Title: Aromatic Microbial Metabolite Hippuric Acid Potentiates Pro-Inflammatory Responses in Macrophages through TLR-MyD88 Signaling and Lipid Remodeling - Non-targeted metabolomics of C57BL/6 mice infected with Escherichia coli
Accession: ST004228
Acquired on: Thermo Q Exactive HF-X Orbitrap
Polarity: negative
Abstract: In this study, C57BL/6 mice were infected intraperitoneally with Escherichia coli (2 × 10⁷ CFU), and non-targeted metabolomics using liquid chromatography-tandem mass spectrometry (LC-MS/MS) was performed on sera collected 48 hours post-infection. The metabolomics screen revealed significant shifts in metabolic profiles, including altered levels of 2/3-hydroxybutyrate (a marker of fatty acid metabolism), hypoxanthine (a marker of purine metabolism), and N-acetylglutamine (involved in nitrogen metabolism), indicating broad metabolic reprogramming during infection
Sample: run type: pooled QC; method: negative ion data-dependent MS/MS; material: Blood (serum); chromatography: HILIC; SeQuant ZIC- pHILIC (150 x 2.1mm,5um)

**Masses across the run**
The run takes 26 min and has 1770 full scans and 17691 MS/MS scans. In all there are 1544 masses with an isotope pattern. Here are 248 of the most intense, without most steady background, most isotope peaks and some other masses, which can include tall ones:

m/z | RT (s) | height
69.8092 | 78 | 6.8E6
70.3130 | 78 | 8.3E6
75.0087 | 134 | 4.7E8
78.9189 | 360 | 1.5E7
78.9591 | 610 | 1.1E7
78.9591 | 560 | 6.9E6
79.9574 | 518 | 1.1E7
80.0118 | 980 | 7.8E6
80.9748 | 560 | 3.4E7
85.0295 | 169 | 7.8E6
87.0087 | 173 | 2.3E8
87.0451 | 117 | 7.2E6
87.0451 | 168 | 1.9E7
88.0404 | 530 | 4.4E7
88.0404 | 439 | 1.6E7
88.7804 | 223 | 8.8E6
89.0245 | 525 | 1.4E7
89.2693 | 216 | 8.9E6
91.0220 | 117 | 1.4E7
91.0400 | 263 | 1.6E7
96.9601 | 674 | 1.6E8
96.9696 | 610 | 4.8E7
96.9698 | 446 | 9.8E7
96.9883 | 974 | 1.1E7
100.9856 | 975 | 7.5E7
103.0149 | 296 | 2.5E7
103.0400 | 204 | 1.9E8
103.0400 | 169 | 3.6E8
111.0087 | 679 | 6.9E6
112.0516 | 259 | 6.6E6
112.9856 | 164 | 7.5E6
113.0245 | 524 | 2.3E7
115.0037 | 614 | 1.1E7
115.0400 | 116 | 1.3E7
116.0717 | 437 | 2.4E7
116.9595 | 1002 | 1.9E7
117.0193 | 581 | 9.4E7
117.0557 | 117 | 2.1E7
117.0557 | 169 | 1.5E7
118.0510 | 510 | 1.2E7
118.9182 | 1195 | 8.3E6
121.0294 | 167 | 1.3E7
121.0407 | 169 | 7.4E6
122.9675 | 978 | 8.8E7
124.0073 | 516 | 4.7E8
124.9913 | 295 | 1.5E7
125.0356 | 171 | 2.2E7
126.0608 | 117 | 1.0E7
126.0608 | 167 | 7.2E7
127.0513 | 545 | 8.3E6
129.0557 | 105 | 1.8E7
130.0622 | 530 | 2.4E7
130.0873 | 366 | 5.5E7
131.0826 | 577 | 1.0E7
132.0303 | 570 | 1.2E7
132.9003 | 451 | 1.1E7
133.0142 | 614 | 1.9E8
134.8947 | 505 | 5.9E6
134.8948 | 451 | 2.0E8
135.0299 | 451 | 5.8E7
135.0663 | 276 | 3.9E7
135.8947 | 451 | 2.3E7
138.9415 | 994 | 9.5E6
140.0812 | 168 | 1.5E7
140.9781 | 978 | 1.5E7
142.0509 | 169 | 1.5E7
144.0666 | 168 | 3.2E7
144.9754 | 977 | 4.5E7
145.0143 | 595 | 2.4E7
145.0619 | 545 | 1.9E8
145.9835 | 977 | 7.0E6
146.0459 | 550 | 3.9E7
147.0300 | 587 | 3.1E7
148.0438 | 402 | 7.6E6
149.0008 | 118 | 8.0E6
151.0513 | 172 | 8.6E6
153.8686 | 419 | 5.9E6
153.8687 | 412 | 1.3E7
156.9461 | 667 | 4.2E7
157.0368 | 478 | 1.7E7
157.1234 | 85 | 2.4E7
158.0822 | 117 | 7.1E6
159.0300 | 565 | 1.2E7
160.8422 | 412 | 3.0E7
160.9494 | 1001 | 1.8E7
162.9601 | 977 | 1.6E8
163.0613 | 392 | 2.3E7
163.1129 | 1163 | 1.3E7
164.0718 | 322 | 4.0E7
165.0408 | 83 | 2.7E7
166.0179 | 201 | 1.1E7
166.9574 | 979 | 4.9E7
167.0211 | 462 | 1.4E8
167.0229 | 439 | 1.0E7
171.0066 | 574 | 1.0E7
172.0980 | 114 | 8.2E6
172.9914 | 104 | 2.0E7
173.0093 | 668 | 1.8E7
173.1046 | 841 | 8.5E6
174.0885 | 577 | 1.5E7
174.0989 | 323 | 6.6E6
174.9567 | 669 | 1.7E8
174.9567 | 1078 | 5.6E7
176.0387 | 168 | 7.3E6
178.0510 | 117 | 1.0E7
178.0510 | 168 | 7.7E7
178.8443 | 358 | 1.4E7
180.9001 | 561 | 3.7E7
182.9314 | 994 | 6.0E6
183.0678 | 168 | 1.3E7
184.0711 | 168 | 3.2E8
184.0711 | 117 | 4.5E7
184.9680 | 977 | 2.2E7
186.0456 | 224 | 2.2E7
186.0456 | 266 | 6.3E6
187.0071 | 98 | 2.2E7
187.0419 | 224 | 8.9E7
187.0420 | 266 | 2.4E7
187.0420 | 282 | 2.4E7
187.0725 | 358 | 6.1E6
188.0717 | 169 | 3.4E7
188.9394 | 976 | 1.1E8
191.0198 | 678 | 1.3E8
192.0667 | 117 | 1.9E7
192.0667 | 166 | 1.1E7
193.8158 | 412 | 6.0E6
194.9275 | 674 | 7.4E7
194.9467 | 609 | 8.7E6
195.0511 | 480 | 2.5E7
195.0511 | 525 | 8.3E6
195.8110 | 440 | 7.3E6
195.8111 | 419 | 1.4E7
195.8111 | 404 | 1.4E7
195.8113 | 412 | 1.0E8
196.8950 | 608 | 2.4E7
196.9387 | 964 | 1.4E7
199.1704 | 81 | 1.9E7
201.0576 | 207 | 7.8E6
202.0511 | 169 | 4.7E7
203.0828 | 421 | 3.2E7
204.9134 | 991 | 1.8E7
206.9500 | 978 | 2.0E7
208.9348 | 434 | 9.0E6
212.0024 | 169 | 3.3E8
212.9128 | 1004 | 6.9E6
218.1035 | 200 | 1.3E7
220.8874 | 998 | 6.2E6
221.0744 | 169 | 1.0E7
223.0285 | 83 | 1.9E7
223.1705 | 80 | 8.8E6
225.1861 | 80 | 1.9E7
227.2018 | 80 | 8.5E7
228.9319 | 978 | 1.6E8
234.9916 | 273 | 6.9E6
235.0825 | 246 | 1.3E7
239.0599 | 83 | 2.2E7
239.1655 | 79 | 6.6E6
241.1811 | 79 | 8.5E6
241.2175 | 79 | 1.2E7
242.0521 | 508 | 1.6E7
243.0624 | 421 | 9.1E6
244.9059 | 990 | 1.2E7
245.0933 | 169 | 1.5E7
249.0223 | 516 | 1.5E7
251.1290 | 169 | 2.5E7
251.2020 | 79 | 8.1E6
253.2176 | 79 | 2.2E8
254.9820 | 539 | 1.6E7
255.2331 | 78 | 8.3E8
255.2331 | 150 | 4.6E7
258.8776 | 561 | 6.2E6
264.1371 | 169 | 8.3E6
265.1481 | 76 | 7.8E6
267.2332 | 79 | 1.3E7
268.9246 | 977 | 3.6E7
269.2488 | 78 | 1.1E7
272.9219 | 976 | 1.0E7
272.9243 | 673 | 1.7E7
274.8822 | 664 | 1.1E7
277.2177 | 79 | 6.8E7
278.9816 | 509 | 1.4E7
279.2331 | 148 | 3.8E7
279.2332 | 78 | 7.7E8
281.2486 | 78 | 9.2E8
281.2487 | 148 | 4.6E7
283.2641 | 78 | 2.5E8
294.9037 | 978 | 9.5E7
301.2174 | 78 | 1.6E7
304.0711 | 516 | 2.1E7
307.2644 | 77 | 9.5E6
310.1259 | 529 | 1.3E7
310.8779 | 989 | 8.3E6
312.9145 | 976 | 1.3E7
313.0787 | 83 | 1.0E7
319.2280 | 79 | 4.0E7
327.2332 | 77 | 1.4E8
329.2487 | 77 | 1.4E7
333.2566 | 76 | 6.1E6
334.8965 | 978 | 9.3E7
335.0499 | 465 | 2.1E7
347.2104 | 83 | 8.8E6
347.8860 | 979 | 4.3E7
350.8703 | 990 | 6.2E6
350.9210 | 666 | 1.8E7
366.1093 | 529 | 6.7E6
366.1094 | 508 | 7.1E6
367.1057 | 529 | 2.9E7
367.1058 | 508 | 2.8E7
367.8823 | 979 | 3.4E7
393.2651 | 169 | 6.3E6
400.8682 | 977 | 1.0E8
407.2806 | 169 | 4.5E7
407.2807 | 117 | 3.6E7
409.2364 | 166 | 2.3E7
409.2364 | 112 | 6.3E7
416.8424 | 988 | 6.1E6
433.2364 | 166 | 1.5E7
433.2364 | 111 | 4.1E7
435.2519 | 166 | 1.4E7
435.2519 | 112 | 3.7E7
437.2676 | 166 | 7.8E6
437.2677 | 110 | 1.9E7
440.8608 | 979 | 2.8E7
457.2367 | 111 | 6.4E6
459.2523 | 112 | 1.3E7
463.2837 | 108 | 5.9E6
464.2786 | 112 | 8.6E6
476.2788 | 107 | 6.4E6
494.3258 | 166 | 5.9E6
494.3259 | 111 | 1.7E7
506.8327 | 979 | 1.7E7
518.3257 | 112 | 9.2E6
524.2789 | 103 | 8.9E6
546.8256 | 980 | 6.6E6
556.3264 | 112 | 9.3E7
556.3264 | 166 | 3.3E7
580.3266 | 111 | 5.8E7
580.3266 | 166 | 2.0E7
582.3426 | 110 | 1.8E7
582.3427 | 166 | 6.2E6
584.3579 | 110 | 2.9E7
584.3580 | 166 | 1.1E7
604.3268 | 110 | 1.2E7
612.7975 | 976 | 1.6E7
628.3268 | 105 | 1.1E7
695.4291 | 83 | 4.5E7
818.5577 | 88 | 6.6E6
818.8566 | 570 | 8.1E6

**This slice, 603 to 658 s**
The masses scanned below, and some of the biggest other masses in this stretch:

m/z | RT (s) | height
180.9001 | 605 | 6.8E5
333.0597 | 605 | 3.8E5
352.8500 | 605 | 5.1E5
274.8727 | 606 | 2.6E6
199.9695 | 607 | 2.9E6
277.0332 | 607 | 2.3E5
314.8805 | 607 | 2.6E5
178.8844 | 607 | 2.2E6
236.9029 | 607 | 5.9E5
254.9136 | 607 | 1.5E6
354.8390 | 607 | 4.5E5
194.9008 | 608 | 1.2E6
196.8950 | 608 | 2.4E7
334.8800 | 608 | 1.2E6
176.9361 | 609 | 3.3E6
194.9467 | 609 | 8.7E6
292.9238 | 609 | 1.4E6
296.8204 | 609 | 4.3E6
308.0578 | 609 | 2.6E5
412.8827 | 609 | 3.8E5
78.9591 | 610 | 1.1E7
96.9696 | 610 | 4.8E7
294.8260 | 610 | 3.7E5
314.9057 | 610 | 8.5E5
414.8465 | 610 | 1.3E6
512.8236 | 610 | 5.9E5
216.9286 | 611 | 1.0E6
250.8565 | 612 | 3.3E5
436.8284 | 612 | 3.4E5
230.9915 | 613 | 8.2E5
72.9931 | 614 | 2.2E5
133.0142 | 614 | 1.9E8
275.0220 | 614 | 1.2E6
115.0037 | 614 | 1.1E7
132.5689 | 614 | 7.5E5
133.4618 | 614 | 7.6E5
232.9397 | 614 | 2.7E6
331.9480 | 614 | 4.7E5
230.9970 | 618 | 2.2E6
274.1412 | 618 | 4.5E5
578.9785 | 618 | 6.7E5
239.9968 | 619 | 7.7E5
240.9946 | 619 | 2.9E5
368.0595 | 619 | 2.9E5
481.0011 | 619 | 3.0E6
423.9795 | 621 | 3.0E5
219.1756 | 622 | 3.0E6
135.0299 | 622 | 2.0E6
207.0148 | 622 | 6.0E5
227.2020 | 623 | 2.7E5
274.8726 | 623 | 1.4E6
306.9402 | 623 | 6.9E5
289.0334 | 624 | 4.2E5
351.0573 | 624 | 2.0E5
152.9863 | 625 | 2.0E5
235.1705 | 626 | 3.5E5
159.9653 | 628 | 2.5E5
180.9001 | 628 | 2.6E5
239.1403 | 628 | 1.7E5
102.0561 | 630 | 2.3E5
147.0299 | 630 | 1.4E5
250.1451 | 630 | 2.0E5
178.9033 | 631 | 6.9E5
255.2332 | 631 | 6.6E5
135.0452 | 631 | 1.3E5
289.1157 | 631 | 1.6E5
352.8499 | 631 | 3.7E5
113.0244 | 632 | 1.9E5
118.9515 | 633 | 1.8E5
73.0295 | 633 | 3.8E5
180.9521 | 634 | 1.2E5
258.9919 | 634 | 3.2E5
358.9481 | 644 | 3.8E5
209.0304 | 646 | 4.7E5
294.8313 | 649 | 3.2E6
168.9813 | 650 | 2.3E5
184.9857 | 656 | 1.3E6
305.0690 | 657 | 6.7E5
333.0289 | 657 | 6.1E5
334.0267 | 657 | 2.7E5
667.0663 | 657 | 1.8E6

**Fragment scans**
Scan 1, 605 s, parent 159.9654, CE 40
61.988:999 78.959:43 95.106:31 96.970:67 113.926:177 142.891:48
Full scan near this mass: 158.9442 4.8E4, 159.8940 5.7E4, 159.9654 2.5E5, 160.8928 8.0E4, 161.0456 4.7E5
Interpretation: Likely salt cluster ion: H3NO7P-.

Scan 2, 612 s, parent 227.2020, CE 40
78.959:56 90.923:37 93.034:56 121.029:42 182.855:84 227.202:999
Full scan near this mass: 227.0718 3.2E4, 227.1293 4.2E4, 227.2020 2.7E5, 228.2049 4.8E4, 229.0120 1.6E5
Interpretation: Ion formula C14H27O2-; adduct and structure open. A better scan would help confirm this.

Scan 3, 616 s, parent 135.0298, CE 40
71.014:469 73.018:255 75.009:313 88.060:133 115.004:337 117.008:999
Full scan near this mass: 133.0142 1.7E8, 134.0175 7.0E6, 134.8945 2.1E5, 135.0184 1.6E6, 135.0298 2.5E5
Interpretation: Ion formula C4H7O5-; adduct and structure open. The spectrum may be mixed.

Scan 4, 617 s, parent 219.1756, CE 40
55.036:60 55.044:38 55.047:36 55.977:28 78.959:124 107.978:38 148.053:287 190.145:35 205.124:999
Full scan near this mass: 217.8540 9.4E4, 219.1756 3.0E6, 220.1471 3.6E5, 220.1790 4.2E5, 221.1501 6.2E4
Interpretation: Tentative composition C15H23O-. Some main peaks are unassigned, so the spectrum may be mixed.

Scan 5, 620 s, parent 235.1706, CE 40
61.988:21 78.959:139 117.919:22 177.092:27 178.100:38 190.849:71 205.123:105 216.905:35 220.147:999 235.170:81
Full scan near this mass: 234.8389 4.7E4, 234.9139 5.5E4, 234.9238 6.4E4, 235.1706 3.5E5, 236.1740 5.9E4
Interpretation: C15H23O2-; most likely C15H24O2 as [M-H]-. No structure assigned.
Fragment ions:
- 205.123 C13H17O2-
- 220.147 C14H20O2-•
- 235.170 precursor
Structure candidates for C15H24O2 [M-H]-, most likely first:
- 2,6-di-tert-butyl-4-methoxyphenol, COc1cc(C(C)(C)C)c(O)c(C(C)(C)C)c1 (30%)
- 2,5-Di-tert-butyl-4-methoxyphenol, COc1cc(C(C)(C)C)c(O)cc1C(C)(C)C (16%)
- none of these (54%)

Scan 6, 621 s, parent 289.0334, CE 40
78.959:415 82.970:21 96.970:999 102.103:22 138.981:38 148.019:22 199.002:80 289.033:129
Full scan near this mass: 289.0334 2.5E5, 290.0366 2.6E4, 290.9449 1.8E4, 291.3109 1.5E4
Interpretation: Tentatively Sedoheptulose 7-phosphate, O=C(CO)C(O)C(O)C(O)C(O)COP(=O)(O)O (C7H15O10P, [M-H]-).
Fragment ions:
- 78.959 O3P-
- 96.970 H2O4P-
- 199.002 C4H8O7P-
- 289.033 precursor
Structure candidates for C7H15O10P [M-H]-, most likely first:
- Sedoheptulose 7-phosphate, O=C(CO)C(O)C(O)C(O)C(O)COP(=O)(O)O (56%)
- O=P(O)(O)OCC1OC(O)(CO)C(O)C(O)C1O (5%)
- none of these (39%)

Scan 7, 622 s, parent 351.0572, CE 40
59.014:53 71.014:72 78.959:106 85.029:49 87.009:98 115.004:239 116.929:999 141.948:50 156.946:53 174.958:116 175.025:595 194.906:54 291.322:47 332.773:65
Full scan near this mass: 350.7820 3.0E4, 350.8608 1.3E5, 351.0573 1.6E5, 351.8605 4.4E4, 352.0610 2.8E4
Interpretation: Ion formula C12H15O12-; adduct and structure open. Some main peaks are unassigned, so the spectrum may be mixed. The spectrum may be mixed.

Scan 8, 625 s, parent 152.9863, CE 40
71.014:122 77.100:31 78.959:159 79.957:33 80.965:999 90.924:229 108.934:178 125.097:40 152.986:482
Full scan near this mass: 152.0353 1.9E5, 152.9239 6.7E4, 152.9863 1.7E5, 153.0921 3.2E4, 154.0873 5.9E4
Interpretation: Tentative composition C3H5O5S-. A better scan would help confirm this.
Fragment ions:
- 71.014 C3H3O2-
- 80.965 HO3S-
- 152.986 precursor
Structure candidates for C3H6O5S [M-H]-, most likely first:
- 3-Sulfopropanoic acid, O=C(O)CCS(=O)(=O)O (14%)
- 1,1-dihydroxyprop-2-ene-1-sulfonic acid, C=CC(O)(O)S(=O)(=O)O (3%)
- none of these (83%)

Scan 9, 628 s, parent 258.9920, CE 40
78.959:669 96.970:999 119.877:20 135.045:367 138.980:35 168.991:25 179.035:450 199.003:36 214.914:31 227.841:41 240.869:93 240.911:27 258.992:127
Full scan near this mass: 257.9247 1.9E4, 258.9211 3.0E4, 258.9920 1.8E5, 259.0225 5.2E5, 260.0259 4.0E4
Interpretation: Likely inorganic or metal-containing ion. The spectrum may be mixed.

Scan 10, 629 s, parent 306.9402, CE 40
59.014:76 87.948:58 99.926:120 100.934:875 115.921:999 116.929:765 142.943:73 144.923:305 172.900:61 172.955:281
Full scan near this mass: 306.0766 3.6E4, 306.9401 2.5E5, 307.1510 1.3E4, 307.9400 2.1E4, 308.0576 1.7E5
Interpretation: Likely inorganic or metal-containing ion.

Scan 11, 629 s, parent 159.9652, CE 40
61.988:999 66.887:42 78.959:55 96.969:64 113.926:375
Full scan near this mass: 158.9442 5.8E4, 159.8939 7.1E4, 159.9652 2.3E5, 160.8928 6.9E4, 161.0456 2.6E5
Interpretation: Likely salt cluster ion: H3NO7P-.

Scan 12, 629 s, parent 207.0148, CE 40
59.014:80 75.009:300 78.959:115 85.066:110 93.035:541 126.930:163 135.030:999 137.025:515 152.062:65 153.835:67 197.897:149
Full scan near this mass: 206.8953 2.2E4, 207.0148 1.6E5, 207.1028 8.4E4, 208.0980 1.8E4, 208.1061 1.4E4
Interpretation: C6H7O8-; most likely C6H8O8 as [M-H]-. No structure assigned.

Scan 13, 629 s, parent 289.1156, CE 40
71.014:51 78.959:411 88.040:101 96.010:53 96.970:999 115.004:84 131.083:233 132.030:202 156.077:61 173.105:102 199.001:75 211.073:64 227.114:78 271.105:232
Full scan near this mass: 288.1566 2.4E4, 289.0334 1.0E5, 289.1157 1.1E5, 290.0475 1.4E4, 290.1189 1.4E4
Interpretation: Mass differences fit H2O to 271.105.

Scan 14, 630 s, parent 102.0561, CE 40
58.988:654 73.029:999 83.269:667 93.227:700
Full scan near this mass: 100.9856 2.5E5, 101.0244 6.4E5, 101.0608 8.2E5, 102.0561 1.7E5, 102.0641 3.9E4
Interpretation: Ion formula C4H8NO2-; adduct and structure open. A better scan would help confirm this. Some main peaks are unassigned, so the spectrum may be mixed.

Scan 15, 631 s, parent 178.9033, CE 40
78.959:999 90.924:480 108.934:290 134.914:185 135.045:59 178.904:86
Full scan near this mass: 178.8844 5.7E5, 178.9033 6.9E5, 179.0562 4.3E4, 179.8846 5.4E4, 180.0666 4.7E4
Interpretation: Likely inorganic or metal-containing ion.

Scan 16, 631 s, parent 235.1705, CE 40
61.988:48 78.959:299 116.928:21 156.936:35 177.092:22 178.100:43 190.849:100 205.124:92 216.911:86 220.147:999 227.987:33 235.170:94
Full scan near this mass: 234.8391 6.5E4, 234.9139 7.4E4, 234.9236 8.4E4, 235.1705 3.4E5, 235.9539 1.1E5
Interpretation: Candidate ion formulas, none certain: C15H23O2- 0.82. The first would be C15H24O2 as [M-H]-.

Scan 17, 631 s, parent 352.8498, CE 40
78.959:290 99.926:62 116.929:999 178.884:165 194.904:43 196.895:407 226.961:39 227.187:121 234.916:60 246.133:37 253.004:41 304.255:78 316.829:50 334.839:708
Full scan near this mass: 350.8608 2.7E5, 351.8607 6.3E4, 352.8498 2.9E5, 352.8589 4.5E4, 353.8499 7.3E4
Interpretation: Likely inorganic or metal-containing ion.

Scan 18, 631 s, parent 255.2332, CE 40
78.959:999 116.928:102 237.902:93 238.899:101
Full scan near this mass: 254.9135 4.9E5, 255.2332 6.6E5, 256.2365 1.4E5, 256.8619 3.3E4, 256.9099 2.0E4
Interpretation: Tentative composition C16H31O2-. Some main peaks are unassigned, so the spectrum may be mixed.

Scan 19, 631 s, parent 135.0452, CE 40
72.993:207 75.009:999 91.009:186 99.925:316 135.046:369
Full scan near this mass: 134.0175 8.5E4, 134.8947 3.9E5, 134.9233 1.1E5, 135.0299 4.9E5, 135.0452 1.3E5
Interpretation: Tentative composition C8H7O2-. The spectrum may be mixed.

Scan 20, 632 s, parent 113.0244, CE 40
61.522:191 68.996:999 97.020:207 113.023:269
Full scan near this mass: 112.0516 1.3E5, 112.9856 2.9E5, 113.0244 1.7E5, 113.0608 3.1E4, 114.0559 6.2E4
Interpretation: Ion formula C5H5O3-; adduct and structure open. A better scan would help confirm this. Some main peaks are unassigned, so the spectrum may be mixed. The spectrum may be mixed.

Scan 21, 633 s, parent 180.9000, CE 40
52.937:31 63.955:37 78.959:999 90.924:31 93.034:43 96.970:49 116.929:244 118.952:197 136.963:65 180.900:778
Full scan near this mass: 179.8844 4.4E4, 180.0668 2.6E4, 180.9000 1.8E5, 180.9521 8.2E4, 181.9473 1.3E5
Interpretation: Likely inorganic or metal-containing ion.

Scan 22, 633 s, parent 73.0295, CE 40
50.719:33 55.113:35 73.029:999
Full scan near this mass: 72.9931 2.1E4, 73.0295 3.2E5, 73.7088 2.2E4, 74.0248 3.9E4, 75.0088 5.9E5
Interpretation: Ion formula C3H5O2-; adduct and structure open. Possibly formed in the source.

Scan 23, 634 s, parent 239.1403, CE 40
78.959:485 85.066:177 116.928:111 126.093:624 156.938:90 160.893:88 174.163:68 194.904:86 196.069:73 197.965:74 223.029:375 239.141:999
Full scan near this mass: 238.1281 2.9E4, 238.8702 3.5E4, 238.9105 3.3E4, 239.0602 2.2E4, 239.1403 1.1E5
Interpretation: Tentative composition C12H19N2O3-.

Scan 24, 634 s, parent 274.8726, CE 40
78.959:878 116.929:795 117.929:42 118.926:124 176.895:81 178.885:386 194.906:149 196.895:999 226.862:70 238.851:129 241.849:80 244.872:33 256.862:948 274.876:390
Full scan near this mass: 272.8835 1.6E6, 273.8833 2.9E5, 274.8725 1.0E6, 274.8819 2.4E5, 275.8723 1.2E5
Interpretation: Likely inorganic or metal-containing ion.

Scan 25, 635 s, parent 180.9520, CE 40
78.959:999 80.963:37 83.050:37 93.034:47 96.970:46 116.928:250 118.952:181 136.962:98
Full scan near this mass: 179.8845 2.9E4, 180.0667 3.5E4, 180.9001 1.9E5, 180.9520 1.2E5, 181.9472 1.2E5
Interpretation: Likely inorganic or metal-containing ion. The spectrum may be mixed.

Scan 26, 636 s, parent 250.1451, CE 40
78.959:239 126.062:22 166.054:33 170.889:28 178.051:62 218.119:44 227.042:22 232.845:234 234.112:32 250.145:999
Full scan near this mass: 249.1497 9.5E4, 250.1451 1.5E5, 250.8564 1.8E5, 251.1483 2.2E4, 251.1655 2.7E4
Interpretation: Tentative composition C14H20NO3-. A better scan would help confirm this.

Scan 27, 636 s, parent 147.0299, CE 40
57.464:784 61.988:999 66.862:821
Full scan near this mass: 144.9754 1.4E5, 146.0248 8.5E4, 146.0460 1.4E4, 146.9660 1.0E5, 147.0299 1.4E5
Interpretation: Ion formula C5H7O5-; adduct and structure open. Another ion of the same compound would help confirm this. Some main peaks are unassigned, so the spectrum may be mixed.

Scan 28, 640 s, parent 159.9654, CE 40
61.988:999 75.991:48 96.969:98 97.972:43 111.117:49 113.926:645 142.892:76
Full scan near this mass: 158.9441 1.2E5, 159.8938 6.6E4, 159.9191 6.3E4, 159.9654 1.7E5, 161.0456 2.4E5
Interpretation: Likely salt cluster ion: H3NO7P-. The spectrum may be mixed.

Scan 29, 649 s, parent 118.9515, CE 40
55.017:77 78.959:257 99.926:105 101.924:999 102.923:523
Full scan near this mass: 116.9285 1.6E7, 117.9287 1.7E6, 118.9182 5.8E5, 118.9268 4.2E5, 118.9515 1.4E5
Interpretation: Likely inorganic or metal-containing ion. The spectrum may be mixed.

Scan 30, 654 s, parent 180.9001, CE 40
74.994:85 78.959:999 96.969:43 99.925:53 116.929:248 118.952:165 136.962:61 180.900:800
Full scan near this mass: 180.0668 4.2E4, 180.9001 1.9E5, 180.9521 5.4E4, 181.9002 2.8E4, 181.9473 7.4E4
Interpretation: Likely inorganic or metal-containing ion.

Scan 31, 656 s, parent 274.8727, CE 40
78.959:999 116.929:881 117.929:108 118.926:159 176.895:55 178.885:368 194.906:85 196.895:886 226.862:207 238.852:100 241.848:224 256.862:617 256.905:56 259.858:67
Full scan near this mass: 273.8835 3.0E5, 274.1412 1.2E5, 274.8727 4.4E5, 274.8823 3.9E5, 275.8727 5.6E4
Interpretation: Likely inorganic or metal-containing ion. The spectrum may be mixed.

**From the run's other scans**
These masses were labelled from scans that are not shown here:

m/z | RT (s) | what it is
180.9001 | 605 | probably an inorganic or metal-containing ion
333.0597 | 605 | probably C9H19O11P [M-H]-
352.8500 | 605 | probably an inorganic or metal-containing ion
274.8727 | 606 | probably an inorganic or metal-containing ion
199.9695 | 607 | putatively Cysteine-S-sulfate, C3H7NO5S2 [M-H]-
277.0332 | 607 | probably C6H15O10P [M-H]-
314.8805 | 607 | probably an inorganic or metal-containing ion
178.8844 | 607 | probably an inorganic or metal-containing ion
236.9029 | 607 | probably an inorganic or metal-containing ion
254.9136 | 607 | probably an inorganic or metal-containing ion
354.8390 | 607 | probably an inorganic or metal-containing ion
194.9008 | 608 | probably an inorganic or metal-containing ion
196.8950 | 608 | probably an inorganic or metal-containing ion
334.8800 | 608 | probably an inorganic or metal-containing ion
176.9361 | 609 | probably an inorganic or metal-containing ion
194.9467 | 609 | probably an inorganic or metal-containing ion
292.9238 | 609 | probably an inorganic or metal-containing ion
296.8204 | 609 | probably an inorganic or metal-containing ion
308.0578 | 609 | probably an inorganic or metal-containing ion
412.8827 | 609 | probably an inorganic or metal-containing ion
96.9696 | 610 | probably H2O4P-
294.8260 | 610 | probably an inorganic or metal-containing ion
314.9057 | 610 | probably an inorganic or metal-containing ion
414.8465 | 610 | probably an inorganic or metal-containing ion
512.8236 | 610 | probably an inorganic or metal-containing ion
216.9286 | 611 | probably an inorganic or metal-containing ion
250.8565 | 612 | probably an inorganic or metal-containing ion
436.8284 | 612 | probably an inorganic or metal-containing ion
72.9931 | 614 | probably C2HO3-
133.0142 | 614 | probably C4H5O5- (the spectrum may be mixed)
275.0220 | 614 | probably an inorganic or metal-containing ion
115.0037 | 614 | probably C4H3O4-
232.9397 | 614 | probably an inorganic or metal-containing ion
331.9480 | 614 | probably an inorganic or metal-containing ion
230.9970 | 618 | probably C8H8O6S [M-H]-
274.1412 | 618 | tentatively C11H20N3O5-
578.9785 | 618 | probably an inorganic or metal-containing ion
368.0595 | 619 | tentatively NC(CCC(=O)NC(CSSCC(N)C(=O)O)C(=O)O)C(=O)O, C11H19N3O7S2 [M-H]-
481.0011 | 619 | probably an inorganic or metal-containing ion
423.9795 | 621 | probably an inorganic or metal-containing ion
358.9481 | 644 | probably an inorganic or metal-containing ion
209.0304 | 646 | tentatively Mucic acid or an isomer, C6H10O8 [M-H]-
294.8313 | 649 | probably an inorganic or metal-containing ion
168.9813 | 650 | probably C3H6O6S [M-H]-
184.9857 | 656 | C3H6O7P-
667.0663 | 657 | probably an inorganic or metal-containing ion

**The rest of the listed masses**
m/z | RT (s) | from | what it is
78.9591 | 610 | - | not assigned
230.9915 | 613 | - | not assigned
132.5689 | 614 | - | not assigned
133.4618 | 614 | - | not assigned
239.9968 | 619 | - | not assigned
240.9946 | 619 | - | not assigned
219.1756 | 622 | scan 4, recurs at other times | tentatively C15H23O- (the spectrum may be mixed) (perhaps background, or a peak's tail)
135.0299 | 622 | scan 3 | probably C4H7O5- (the spectrum may be mixed)
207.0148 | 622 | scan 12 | probably C6H8O8 [M-H]-
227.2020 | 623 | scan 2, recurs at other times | probably C14H27O2- (perhaps background, or a peak's tail)
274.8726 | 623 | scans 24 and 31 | probably an inorganic or metal-containing ion
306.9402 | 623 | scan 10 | probably an inorganic or metal-containing ion
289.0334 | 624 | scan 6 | tentatively Sedoheptulose 7-phosphate, C7H15O10P [M-H]-
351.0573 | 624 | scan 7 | probably C12H15O12- (the spectrum may be mixed)
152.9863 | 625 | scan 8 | tentatively C3H5O5S-
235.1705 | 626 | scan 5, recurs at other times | probably C15H24O2 [M-H]- (perhaps background, or a peak's tail)
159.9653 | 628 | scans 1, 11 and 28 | probably a salt cluster ion
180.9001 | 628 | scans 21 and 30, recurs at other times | probably an inorganic or metal-containing ion (perhaps background, or a peak's tail)
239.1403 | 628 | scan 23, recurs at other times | tentatively C12H19N2O3- (perhaps background, or a peak's tail)
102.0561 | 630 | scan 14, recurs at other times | probably C4H8NO2- (the spectrum may be mixed) (perhaps background, or a peak's tail)
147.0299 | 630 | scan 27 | probably C5H7O5- (the spectrum may be mixed)
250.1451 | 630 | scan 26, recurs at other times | tentatively C14H20NO3- (perhaps background, or a peak's tail)
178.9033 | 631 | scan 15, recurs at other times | probably an inorganic or metal-containing ion (perhaps background, or a peak's tail)
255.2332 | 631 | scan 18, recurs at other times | tentatively C16H31O2- (the spectrum may be mixed) (perhaps background, or a peak's tail)
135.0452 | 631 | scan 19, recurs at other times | tentatively C8H7O2- (the spectrum may be mixed) (perhaps background, or a peak's tail)
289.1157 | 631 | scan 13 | not assigned
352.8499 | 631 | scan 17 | probably an inorganic or metal-containing ion
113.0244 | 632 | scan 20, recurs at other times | probably C5H5O3- (the spectrum may be mixed) (perhaps background, or a peak's tail)
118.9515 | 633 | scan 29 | probably an inorganic or metal-containing ion
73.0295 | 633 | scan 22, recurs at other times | probably C3H5O2- (perhaps background, or a peak's tail)
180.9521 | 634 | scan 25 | probably an inorganic or metal-containing ion
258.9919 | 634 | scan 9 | probably an inorganic or metal-containing ion
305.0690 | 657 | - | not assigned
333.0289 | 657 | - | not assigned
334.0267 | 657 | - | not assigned